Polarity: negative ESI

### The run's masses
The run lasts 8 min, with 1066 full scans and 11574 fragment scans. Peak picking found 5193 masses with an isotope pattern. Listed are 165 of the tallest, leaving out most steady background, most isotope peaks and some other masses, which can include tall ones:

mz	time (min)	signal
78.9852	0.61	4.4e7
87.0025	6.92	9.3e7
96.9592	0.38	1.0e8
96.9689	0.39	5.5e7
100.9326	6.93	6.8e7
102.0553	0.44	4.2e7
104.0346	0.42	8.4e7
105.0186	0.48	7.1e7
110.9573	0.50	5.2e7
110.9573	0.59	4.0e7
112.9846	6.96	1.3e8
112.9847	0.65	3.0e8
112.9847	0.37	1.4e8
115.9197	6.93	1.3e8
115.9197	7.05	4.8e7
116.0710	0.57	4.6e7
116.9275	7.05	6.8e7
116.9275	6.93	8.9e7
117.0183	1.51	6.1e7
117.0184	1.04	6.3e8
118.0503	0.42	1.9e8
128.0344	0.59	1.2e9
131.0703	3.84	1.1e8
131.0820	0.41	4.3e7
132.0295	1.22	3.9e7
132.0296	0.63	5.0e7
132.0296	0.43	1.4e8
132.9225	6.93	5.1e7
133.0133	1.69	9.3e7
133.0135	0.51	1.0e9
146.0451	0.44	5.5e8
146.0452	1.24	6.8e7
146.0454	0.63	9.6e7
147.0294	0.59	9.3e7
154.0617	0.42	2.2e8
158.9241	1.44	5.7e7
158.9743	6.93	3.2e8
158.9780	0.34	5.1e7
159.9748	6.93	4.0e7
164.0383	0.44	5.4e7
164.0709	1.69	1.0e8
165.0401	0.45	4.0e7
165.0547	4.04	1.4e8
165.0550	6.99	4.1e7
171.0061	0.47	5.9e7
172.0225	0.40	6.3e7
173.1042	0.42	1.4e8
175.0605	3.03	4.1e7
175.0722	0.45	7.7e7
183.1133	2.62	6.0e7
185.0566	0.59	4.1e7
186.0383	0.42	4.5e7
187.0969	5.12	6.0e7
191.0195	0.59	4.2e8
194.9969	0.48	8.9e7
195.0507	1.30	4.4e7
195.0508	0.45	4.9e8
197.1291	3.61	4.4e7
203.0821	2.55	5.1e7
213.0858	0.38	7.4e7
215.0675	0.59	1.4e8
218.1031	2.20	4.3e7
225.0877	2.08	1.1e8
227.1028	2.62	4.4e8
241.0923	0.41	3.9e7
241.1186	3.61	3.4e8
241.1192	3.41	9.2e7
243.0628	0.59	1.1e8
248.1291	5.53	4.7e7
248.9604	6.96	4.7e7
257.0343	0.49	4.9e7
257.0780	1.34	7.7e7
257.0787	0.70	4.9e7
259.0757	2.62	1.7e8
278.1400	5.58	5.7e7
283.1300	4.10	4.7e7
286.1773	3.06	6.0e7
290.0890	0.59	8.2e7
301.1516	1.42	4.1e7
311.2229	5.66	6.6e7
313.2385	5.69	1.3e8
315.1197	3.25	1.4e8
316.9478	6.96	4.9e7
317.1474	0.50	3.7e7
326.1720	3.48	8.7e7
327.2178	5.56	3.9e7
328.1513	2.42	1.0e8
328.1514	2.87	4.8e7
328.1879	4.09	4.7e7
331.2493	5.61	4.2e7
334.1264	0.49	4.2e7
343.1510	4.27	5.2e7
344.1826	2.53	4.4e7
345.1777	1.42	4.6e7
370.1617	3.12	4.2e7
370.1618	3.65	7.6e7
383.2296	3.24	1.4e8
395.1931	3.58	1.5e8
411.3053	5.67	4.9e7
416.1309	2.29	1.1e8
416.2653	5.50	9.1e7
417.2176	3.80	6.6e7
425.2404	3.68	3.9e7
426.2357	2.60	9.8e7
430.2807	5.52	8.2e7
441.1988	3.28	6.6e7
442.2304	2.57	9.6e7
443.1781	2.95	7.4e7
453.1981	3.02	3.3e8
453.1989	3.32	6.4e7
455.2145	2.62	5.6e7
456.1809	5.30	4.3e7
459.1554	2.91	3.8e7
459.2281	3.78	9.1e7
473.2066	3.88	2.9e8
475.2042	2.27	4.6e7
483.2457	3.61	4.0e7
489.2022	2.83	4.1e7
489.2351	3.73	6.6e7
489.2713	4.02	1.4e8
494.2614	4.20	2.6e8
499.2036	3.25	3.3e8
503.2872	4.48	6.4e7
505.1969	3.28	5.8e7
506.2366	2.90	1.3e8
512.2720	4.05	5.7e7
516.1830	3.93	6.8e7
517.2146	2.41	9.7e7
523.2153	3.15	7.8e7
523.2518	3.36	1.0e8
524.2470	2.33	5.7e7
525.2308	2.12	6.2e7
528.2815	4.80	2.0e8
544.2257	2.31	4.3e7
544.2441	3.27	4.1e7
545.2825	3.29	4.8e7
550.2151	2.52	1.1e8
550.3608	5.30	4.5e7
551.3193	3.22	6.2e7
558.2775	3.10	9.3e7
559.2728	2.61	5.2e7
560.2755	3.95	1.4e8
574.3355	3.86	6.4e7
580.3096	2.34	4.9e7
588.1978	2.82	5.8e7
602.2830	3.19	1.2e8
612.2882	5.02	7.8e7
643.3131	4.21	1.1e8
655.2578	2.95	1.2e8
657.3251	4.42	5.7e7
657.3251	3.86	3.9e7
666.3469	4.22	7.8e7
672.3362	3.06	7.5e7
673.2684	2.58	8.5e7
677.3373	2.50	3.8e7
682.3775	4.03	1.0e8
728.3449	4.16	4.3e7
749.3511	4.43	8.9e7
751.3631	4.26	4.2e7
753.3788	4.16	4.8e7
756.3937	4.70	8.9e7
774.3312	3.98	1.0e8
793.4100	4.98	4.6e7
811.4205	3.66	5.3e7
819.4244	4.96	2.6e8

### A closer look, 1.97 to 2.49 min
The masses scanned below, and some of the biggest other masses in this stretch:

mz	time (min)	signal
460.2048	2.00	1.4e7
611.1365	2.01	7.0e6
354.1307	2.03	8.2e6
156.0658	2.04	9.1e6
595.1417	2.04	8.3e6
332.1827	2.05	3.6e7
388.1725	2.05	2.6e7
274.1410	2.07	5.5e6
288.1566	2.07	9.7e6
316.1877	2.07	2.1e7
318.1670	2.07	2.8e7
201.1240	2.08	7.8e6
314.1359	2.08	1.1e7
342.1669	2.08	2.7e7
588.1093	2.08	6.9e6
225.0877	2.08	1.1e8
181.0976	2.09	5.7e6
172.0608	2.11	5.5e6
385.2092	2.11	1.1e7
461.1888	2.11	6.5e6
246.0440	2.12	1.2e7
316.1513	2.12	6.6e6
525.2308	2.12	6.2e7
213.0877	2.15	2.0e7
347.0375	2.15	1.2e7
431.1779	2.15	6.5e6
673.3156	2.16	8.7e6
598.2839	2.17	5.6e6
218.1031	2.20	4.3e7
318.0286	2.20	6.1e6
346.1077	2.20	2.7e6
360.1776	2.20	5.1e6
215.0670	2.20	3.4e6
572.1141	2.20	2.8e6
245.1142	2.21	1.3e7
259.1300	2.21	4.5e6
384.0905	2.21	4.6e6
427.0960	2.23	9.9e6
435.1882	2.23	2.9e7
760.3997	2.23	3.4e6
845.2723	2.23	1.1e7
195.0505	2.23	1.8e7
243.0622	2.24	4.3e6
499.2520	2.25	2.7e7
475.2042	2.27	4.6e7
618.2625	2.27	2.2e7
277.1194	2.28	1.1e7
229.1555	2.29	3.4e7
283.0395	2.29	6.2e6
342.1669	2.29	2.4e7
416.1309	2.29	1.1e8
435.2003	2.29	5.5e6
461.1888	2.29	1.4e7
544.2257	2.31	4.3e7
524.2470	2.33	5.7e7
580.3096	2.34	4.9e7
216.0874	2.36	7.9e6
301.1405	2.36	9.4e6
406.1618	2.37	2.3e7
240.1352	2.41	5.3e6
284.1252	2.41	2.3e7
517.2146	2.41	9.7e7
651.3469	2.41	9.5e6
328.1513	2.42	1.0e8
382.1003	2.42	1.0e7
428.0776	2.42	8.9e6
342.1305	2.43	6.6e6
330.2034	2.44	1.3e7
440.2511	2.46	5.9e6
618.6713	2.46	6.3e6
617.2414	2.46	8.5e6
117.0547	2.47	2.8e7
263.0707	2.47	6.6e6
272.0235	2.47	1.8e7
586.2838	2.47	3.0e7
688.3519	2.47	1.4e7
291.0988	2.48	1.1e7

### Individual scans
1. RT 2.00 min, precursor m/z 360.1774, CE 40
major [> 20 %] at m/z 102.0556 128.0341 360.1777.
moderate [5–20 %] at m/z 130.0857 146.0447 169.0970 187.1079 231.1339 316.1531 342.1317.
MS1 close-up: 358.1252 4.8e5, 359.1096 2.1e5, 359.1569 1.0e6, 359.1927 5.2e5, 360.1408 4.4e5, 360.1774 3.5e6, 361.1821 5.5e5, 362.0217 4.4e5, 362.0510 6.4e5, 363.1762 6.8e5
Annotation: Likely formula C15H27N3O7 ([M-H]-, ion C15H26N3O7-). Confidence 0.96. Class: Polypeptides.
Candidates for C15H27N3O7 [M-H]-, with the chance of each: Thr-Ile-Glu, CCC(C)C(NC(=O)C(N)C(C)O)C(=O)NC(CCC(=O)O)C(=O)O 6%; Thr-Leu-Glu, CC(C)CC(NC(=O)C(N)C(C)O)C(=O)NC(CCC(=O)O)C(=O)O 5%; something else 89%
Annotated peaks: 102.0556 = C4H8NO2-; 128.0341 = C5H6NO3-; 130.0857 = C6H12NO2-; 146.0447 = C5H8NO4-; 169.0970 = C8H13N2O2-; 187.1079 = C8H15N2O3-; 231.1339 = C10H19N2O4-; 360.1777 = precursor

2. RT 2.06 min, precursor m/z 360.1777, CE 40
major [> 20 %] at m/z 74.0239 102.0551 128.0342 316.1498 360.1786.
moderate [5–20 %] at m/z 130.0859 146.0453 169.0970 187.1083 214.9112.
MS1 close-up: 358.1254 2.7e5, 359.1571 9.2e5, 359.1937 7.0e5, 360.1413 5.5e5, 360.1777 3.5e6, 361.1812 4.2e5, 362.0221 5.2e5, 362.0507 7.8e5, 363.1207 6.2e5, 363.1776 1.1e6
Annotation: By mass alone: 128.0342 C5H6NO3-, 102.0551 C4H8NO2-, 74.0239 C2H4NO2-.

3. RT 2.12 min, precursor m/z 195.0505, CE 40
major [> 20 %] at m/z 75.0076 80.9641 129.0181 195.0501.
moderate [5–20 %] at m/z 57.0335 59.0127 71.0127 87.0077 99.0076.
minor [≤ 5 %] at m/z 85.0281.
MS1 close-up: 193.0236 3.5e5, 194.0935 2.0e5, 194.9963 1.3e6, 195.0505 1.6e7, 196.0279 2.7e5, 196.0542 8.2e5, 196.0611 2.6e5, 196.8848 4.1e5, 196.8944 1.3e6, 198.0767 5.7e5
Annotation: Formula C6H12O7, ion [M-H]-. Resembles Gluconic acid (OCC(O)C(O)C(O)C(O)C(=O)O) but not peak for peak; possibly an isomer. Regioisomers cannot be ruled out by MS2. Compound class: Organooxygen compounds.
Annotated peaks: 57.0335 = C3H5O-; 59.0127 = C2H3O2-; 71.0127 = C3H3O2-; 75.0076 = C2H3O3-; 85.0281 = C4H5O2-; 87.0077 = C3H3O3-; 99.0076 = C4H3O3-; 129.0181 = C5H5O4-; 195.0501 = precursor

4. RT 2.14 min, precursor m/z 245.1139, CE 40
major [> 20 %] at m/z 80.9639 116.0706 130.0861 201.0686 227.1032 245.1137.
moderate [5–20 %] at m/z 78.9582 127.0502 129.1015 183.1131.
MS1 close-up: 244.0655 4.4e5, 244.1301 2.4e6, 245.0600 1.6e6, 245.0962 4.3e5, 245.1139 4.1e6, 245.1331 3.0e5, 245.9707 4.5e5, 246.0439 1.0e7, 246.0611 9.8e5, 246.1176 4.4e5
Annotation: Likely formula C10H18N2O5 ([M-H]-, ion C10H17N2O5-). Confidence 0.98. Class: Carboxylic acids and derivatives.
Candidates for C10H18N2O5 [M-H]-, with the chance of each: Asp-Ile, CCC(C)C(NC(=O)C(N)CC(=O)O)C(=O)O 15%; something else 85%
Annotated peaks: 116.0706 = C5H10NO2-; 127.0502 = C5H7N2O2-; 129.1015 = C6H13N2O-; 130.0861 = C6H12NO2-; 183.1131 = C9H15N2O2-; 227.1032 = C10H15N2O4-; 245.1137 = precursor

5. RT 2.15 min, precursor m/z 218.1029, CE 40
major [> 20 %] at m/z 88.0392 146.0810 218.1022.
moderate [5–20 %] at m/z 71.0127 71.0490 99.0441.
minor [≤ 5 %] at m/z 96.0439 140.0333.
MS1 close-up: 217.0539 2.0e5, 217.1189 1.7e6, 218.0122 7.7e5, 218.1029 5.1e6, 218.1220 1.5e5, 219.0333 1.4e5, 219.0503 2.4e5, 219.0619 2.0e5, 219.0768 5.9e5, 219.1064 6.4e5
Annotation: [M-H]-, C9H17NO5, CC(C)(CO)C(O)C(=O)NCCC(=O)O, pantothenic acid [level 2]. Class: Organic oxygen compounds > Organooxygen compounds.
Annotated peaks: 71.0127 = C3H3O2-; 71.0490 = C4H7O- (piece *C(C)(C)CO); 88.0392 = C3H6NO2-; 99.0441 = C5H7O2-; 146.0810 = C6H12NO3- (piece *NC(=O)C(O)C(C)(C)CO); 218.1022 = precursor

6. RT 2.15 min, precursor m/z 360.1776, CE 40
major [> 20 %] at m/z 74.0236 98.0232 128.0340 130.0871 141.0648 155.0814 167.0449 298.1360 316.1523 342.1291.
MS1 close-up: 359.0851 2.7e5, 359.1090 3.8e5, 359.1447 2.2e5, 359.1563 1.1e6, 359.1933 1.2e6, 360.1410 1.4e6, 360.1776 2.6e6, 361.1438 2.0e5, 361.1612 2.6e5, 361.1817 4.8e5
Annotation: By mass alone: 130.0871 C6H12NO2-, 128.0340 C5H6NO3-, 74.0236 C2H4NO2-.

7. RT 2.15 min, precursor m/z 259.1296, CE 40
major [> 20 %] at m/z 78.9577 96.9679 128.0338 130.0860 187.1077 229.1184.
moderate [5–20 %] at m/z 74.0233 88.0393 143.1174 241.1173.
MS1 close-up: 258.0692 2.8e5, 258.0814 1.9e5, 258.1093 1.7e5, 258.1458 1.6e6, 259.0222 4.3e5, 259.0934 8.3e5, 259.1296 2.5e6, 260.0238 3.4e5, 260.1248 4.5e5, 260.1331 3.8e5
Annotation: Mass differences fit H2O to 241.1173, CH2O to 229.1184, C5H7NO3 to 130.0860. By mass alone: 88.0393 C3H6NO2-, 74.0233 C2H4NO2-.

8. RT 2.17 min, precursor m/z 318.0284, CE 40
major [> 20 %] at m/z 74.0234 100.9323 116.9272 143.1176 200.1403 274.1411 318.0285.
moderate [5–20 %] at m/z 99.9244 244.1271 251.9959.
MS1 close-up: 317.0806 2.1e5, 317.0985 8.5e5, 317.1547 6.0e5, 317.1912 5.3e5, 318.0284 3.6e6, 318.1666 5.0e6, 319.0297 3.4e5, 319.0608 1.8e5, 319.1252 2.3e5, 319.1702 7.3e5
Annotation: By mass alone: 74.0234 C2H4NO2-. The spectrum may be mixed.

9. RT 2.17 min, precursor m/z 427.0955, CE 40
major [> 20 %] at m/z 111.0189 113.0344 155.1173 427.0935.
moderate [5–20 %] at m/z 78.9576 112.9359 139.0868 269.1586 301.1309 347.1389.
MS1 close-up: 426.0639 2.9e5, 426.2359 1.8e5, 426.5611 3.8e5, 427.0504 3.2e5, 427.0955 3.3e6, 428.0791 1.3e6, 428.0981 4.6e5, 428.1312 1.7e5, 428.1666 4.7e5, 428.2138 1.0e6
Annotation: No annotation.

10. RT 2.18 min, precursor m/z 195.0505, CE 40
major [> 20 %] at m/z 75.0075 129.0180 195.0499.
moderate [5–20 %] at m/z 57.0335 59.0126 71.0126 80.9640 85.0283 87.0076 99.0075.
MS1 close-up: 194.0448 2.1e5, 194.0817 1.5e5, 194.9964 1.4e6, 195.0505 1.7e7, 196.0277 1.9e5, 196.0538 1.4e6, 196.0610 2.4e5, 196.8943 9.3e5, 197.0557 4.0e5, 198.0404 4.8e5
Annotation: [M-H]- of C6H12O7. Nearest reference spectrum Gluconic acid, O=C(O)C(O)C(O)C(O)C(O)CO; the fit is partial, so an isomer is as likely. (Organic oxygen compounds / Organooxygen compounds).
Annotated peaks: 57.0335 = C3H5O-; 59.0126 = C2H3O2-; 71.0126 = C3H3O2-; 75.0075 = C2H3O3-; 85.0283 = C4H5O2-; 87.0076 = C3H3O3-; 99.0075 = C4H3O3-; 129.0180 = C5H5O4-; 195.0499 = precursor

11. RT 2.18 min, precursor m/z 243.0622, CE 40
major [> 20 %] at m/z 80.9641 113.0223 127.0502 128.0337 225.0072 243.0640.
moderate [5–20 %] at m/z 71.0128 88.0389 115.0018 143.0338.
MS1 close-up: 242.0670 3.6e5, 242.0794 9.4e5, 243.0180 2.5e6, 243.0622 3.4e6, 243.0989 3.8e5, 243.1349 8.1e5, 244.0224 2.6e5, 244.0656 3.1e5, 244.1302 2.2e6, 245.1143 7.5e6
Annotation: Ion formula C9H11N2O6-; adduct and structure open. Confidence 0.94. The spectrum may be mixed.
Annotated peaks: 71.0128 = C3H3O2-; 88.0389 = C3H6NO2-; 113.0223 = C5H5O3-; 115.0018 = C4H3O4-; 127.0502 = C5H7N2O2-; 128.0337 = C5H6NO3-; 143.0338 = C6H7O4-

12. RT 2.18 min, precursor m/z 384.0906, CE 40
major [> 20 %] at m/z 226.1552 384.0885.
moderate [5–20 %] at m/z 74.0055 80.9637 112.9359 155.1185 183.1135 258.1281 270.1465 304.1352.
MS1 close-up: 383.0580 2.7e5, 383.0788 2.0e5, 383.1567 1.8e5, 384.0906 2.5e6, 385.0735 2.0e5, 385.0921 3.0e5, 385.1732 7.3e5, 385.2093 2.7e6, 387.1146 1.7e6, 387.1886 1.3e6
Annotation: Formula candidates: C12H22N3O7S2-, score 0.13. By mass alone: 155.1185 C8H15N2O-.

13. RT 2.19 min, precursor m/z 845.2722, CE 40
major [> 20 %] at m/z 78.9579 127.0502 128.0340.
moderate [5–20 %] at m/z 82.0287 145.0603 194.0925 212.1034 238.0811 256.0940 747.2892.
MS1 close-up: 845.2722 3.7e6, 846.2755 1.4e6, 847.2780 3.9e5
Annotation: Mass differences fit H3PO4 to 747.2892. By mass alone: 128.0340 C5H6NO3-.

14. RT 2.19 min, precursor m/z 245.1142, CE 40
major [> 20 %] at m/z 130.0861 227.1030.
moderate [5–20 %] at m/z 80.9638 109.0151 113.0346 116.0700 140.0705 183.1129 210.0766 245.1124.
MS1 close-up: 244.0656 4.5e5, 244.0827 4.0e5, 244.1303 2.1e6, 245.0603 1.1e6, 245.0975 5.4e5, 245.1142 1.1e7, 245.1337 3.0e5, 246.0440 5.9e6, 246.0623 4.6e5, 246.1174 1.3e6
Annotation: Likely formula C10H18N2O5 ([M-H]-, ion C10H17N2O5-). Confidence 1.00.
Candidates for C10H18N2O5 [M-H]-, with the chance of each: Asp-Ile, CCC(C)C(NC(=O)C(N)CC(=O)O)C(=O)O 15%; something else 85%
Annotated peaks: 113.0346 = C4H5N2O2-; 116.0700 = C5H10NO2-; 130.0861 = C6H12NO2-; 140.0705 = C7H10NO2-; 183.1129 = C9H15N2O2-; 210.0766 = C10H12NO4-; 227.1030 = C10H15N2O4-; 245.1124 = precursor

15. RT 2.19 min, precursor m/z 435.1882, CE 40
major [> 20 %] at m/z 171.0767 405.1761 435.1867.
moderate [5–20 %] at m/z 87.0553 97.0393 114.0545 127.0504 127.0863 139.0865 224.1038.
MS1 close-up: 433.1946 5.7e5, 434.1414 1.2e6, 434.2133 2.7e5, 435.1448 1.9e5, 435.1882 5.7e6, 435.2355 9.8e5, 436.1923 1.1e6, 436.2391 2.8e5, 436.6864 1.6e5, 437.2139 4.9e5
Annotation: Likely formula C20H28N4O7 ([M-H]-, ion C20H27N4O7-). Confidence 0.86. Class: Polypeptides.
Candidates for C20H28N4O7 [M-H]-, with the chance of each: CC(N)C(=O)NC(Cc1ccc(O)cc1)C(=O)N1CCCC1C(=O)NC(CO)C(=O)O (in silico) 15%; something else 85%
Annotated peaks: 87.0553 = C3H7N2O-; 97.0393 = C4H5N2O-; 114.0545 = C5H8NO2-; 127.0504 = C5H7N2O2-; 127.0863 = C6H11N2O-; 139.0865 = C7H11N2O-; 171.0767 = C7H11N2O3-; 405.1761 = C19H25N4O6-; 435.1867 = precursor

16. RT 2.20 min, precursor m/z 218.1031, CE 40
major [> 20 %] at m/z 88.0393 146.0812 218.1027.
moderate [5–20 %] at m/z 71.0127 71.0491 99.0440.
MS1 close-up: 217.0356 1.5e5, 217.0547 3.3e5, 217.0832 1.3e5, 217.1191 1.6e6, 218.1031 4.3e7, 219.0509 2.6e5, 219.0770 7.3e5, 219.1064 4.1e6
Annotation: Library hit: pantothenic acid; C9H17NO5; [M-H]-; CC(C)(CO)C(O)C(=O)NCCC(=O)O. A positional isomer or stereoisomer could give the same spectrum.
Annotated peaks: 71.0127 = C3H3O2-; 71.0491 = C4H7O- (piece *C(C)(C)CO); 88.0393 = C3H6NO2-; 99.0440 = C5H7O2-; 146.0812 = C6H12NO3- (piece *NC(=O)C(O)C(C)(C)CO); 218.1027 = precursor

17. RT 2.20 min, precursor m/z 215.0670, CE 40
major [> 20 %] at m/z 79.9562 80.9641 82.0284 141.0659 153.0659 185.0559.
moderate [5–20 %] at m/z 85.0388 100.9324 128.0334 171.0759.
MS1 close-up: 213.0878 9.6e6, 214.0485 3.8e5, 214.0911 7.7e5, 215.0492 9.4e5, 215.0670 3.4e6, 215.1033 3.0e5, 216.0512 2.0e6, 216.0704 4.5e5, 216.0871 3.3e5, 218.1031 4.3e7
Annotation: [M-H]- of C8H12N2O5; a weak lead is O=C1CCC(C(=O)NC(CO)C(=O)O)N1 or something close to it. Confidence 0.69.
Annotated peaks: 82.0284 = C4H4NO-; 85.0388 = C3H5N2O-; 128.0334 = C5H6NO3-; 141.0659 = C6H9N2O2-; 153.0659 = C7H9N2O2-; 171.0759 = C7H11N2O3-; 185.0559 = C7H9N2O4-

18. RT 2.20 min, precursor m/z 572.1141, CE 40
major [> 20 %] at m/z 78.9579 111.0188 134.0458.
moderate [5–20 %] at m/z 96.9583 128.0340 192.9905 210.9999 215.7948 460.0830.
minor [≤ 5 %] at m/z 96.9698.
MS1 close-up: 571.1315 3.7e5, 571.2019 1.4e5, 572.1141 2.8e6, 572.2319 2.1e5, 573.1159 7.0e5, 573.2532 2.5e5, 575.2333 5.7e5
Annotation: Likely formula C19H24N7O12P ([M-H]-, ion C19H23N7O12P-). Confidence 0.99.
Candidates for C19H24N7O12P [M-H]-, with the chance of each: Nc1ncnc2c1ncn2C1OC(CO)C(OP(=O)(O)OCC2OC(n3ccc(=O)[nH]c3=O)C(O)C2O)C1O 18%; Uridylyladenosine, Nc1ncnc2c1ncn2C1OC(COP(=O)(O)OC2C(CO)OC(n3ccc(=O)[nH]c3=O)C2O)C(O)C1O 16%; Nc1ncnc2c1ncn2C1OC(COP(=O)(O)OC2C(O)C(CO)OC2n2ccc(O)nc2=O)C(O)C1O 8%; something else 58%
Annotated peaks: 78.9579 = O3P-; 96.9698 = H2O4P-; 111.0188 = C4H3N2O2-; 128.0340 = C5H6NO3-

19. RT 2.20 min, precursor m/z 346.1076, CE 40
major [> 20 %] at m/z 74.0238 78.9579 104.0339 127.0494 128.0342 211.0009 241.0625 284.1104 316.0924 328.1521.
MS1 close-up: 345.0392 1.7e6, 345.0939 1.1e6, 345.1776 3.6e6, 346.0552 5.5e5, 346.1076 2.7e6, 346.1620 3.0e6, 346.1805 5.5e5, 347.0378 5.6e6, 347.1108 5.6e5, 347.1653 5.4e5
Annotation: By mass alone: 128.0342 C5H6NO3-, 104.0339 C3H6NO3-, 74.0238 C2H4NO2-. The spectrum may be mixed.

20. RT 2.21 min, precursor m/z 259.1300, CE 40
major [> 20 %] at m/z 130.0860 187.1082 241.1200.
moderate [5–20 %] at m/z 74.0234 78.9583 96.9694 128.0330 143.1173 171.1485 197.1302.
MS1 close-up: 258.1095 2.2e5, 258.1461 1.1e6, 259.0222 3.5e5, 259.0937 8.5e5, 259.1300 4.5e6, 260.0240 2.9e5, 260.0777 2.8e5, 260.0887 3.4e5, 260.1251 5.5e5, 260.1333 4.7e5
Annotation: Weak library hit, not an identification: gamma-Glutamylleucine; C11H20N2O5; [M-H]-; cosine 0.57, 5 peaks. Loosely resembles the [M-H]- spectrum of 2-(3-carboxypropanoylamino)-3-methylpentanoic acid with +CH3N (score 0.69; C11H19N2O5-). Formula candidates: C11H19N2O5-, score 0.89. Assuming C11H19N2O5-: assigned product ions: 187.1082 C8H15N2O3-, 171.1485 C9H19N2O-, 143.1173 C7H15N2O-, 130.0860 C6H12NO2-, 128.0330 C5H6NO3-, 74.0234 C2H4NO2-. Mass differences fit C5H7NO3 to 130.0860.

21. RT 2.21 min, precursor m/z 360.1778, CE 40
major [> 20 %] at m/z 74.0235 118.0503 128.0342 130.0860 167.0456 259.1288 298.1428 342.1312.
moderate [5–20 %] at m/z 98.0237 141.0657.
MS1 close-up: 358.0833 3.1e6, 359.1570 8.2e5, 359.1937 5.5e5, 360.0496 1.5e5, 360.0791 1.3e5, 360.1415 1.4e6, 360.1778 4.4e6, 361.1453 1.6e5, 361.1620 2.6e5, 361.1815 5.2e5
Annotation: Ion formula C15H26N3O7-; adduct and structure open. Confidence 0.98. Class: Polypeptides. A better scan would help confirm this.
Annotated peaks: 74.0235 = C2H4NO2-; 98.0237 = C4H4NO2-; 118.0503 = C4H8NO3-; 128.0342 = C5H6NO3-; 130.0860 = C6H12NO2-; 141.0657 = C6H9N2O2-; 167.0456 = C7H7N2O3-; 259.1288 = C11H19N2O5-

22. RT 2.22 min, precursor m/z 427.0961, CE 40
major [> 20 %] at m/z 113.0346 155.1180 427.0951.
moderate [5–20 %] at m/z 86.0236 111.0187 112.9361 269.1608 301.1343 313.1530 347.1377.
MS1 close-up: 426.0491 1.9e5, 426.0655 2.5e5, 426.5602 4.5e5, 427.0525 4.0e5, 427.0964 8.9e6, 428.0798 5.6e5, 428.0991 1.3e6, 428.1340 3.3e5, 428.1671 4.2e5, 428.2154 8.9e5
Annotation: Formula candidates: C13H23N4O8S2-, score 0.33. Mass differences fit SO3 to 347.1377. By mass alone: 86.0236 C3H4NO2-.

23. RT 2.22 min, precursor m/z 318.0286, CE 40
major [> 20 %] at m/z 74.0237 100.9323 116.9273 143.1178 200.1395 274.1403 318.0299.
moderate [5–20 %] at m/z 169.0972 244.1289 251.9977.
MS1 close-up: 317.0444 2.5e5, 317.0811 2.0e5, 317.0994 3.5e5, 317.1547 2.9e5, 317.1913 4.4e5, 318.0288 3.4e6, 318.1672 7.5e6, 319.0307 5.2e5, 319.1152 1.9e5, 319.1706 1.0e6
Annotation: By mass alone: 74.0237 C2H4NO2-. The spectrum may be mixed.

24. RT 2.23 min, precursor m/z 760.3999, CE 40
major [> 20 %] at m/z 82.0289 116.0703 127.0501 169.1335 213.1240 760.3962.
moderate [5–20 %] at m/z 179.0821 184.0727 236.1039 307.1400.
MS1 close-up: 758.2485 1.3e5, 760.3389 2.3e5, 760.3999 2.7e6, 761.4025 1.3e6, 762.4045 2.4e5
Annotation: By mass alone: 116.0703 C5H10NO2-, 82.0289 C4H4NO-.

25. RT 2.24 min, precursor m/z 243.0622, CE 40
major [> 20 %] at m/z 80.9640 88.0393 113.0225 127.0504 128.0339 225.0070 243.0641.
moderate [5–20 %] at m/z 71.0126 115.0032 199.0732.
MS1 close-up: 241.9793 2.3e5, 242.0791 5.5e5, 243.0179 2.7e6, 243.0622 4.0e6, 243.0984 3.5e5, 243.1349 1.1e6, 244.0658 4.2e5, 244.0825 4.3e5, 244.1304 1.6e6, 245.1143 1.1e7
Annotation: Ion formula C9H11N2O6-; adduct and structure open. Confidence 0.94. The spectrum may be mixed.
Annotated peaks: 71.0126 = C3H3O2-; 88.0393 = C3H6NO2-; 113.0225 = C5H5O3-; 115.0032 = C4H3O4-; 127.0504 = C5H7N2O2-; 128.0339 = C5H6NO3-

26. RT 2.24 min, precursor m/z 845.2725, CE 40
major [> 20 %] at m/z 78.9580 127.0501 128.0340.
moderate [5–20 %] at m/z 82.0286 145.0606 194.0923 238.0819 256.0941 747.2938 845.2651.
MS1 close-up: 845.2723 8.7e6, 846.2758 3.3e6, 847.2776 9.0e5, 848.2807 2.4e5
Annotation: Mass differences fit H3PO4 to 747.2938. By mass alone: 128.0340 C5H6NO3-.

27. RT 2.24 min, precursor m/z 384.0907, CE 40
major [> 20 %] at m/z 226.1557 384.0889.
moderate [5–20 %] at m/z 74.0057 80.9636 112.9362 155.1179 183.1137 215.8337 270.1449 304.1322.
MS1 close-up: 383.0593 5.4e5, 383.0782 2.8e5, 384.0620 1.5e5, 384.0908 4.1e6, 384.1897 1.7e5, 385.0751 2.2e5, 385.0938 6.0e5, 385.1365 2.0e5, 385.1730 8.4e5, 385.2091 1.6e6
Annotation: Formula candidates: C12H22N3O7S2-, score 0.21. Mass differences fit SO3 to 304.1322.

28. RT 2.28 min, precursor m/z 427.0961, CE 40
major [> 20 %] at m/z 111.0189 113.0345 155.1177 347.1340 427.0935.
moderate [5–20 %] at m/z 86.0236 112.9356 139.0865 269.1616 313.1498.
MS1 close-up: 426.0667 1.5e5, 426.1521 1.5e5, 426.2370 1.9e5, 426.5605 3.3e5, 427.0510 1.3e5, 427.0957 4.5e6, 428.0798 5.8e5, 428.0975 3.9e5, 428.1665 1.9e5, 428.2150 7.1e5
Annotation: Formula candidates: C13H23N4O8S2-, score 0.17. By mass alone: 86.0236 C3H4NO2-.

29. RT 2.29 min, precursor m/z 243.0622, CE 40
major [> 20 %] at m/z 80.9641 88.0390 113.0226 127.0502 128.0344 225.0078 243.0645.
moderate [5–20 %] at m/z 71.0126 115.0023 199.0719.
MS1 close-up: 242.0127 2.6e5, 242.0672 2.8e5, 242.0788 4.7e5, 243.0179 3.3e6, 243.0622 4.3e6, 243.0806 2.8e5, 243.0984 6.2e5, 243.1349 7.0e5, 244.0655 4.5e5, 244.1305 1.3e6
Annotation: Ion formula C9H11N2O6-; adduct and structure open. Confidence 0.94. The spectrum may be mixed.
Annotated peaks: 71.0126 = C3H3O2-; 88.0390 = C3H6NO2-; 113.0226 = C5H5O3-; 115.0023 = C4H3O4-; 127.0502 = C5H7N2O2-; 128.0344 = C5H6NO3-; 199.0719 = C8H11N2O4-

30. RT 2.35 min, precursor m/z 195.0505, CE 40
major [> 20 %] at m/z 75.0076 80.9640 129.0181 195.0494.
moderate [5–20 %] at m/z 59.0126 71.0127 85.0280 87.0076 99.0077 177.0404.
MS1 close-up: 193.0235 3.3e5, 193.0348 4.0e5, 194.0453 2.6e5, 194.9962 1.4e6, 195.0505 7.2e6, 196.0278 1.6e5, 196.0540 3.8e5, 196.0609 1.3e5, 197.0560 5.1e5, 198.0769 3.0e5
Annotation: C6H12O7, [M-H]-: Gluconic acid or an isomer (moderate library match). O=C(O)C(O)C(O)C(O)C(O)CO A positional isomer or stereoisomer could give the same spectrum.
Annotated peaks: 59.0126 = C2H3O2-; 71.0127 = C3H3O2-; 75.0076 = C2H3O3-; 85.0280 = C4H5O2-; 87.0076 = C3H3O3-; 99.0077 = C4H3O3-; 129.0181 = C5H5O4-; 177.0404 = C6H9O6-; 195.0494 = precursor

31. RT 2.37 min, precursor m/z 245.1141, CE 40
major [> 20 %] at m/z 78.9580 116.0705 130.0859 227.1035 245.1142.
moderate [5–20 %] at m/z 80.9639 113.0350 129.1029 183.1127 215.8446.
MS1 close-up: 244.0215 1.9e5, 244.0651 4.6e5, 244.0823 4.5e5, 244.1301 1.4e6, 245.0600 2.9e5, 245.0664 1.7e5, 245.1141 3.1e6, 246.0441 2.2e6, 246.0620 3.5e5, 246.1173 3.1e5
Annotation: Likely formula C10H18N2O5 ([M-H]-, ion C10H17N2O5-). Confidence 0.99. Class: Carboxylic acids and derivatives.
Candidates for C10H18N2O5 [M-H]-, with the chance of each: Asp-Ile, CCC(C)C(NC(=O)C(N)CC(=O)O)C(=O)O 15%; something else 85%
Annotated peaks: 113.0350 = C4H5N2O2-; 116.0705 = C5H10NO2-; 129.1029 = C6H13N2O-; 130.0859 = C6H12NO2-; 183.1127 = C9H15N2O2-; 227.1035 = C10H15N2O4-; 245.1142 = precursor

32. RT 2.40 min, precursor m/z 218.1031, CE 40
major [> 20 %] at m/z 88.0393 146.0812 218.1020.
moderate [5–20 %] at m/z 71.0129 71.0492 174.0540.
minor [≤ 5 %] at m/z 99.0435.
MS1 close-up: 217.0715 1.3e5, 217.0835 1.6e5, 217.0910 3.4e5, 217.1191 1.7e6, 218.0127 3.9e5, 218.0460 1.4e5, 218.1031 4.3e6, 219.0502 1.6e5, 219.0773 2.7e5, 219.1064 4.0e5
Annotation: Putatively pantothenic acid (C9H17NO5, [M-H]-): CC(C)(CO)C(O)C(=O)NCCC(=O)O. Class: Organooxygen compounds.
Annotated peaks: 71.0129 = C3H3O2-; 71.0492 = C4H7O- (piece *C(C)(C)CO); 88.0393 = C3H6NO2-; 99.0435 = C5H7O2-; 146.0812 = C6H12NO3- (piece *NC(=O)C(O)C(C)(C)CO); 218.1020 = precursor

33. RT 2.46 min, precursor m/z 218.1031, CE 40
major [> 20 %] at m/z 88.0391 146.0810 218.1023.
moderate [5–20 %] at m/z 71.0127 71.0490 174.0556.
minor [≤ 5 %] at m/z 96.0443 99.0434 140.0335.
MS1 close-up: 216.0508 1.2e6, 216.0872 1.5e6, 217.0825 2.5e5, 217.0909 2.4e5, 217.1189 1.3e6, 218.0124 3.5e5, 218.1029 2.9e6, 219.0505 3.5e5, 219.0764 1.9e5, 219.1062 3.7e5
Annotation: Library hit: pantothenic acid; C9H17NO5; [M-H]-; CC(C)(CO)C(O)C(=O)NCCC(=O)O.
Annotated peaks: 71.0127 = C3H3O2-; 71.0490 = C4H7O- (piece *C(C)(C)CO); 88.0391 = C3H6NO2-; 99.0434 = C5H7O2-; 146.0810 = C6H12NO3- (piece *NC(=O)C(O)C(C)(C)CO); 218.1023 = precursor

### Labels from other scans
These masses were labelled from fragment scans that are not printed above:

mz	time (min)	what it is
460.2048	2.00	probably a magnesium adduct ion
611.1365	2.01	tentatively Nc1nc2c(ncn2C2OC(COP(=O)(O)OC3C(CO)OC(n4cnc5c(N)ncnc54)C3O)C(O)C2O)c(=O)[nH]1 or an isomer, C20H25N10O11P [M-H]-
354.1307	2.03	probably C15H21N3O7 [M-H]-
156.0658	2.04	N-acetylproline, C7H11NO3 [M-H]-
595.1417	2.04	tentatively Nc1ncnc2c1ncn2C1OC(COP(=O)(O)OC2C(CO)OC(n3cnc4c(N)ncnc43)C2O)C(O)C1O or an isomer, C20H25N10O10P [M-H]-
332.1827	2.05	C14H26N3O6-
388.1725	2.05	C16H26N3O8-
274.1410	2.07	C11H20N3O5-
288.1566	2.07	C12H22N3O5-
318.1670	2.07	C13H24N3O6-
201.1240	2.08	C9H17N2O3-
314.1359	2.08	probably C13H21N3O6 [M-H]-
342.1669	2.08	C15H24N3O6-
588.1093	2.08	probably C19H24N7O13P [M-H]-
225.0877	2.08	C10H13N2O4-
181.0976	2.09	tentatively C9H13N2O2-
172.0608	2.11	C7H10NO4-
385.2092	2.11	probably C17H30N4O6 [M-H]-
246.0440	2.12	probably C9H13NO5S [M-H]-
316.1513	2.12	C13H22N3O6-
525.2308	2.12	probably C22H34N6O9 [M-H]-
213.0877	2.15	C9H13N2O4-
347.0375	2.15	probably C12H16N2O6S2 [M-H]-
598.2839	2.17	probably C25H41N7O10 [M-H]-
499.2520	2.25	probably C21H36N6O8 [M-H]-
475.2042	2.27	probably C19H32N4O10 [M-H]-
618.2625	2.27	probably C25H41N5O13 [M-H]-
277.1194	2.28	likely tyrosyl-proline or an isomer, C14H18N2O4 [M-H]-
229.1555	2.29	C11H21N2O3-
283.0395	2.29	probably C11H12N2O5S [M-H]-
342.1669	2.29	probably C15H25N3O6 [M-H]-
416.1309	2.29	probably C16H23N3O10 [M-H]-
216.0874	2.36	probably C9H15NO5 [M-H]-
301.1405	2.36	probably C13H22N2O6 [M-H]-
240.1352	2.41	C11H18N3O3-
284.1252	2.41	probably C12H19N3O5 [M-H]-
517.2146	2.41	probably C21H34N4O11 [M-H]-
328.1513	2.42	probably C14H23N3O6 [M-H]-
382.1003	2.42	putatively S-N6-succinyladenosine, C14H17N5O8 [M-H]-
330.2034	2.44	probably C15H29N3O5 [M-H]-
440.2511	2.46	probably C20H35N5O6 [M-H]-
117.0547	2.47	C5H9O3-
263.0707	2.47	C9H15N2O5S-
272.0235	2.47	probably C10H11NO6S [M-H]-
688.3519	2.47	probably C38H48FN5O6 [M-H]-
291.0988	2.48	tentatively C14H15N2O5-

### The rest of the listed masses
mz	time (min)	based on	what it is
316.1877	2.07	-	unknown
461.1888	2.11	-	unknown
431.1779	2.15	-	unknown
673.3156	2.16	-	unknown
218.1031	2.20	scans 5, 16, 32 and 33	putatively pantothenic acid, C9H17NO5 [M-H]-
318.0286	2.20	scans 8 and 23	unknown
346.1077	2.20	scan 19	unknown
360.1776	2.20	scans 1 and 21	probably C15H27N3O7 [M-H]-
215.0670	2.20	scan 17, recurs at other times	tentatively O=C1CCC(C(=O)NC(CO)C(=O)O)N1 or an isomer, C8H12N2O5 [M-H]- (perhaps background, or a peak's tail)
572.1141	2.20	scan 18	probably C19H24N7O12P [M-H]-
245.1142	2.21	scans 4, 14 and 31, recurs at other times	probably C10H18N2O5 [M-H]- (perhaps background, or a peak's tail)
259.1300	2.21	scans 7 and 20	unknown
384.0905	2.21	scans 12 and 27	unknown
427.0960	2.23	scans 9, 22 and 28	unknown
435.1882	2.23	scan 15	probably C20H28N4O7 [M-H]-
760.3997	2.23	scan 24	unknown
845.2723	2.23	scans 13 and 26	unknown
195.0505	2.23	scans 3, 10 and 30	tentatively Gluconic acid or an isomer, C6H12O7 [M-H]-
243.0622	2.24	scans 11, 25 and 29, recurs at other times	C9H11N2O6- (the spectrum may be mixed) (perhaps background, or a peak's tail)
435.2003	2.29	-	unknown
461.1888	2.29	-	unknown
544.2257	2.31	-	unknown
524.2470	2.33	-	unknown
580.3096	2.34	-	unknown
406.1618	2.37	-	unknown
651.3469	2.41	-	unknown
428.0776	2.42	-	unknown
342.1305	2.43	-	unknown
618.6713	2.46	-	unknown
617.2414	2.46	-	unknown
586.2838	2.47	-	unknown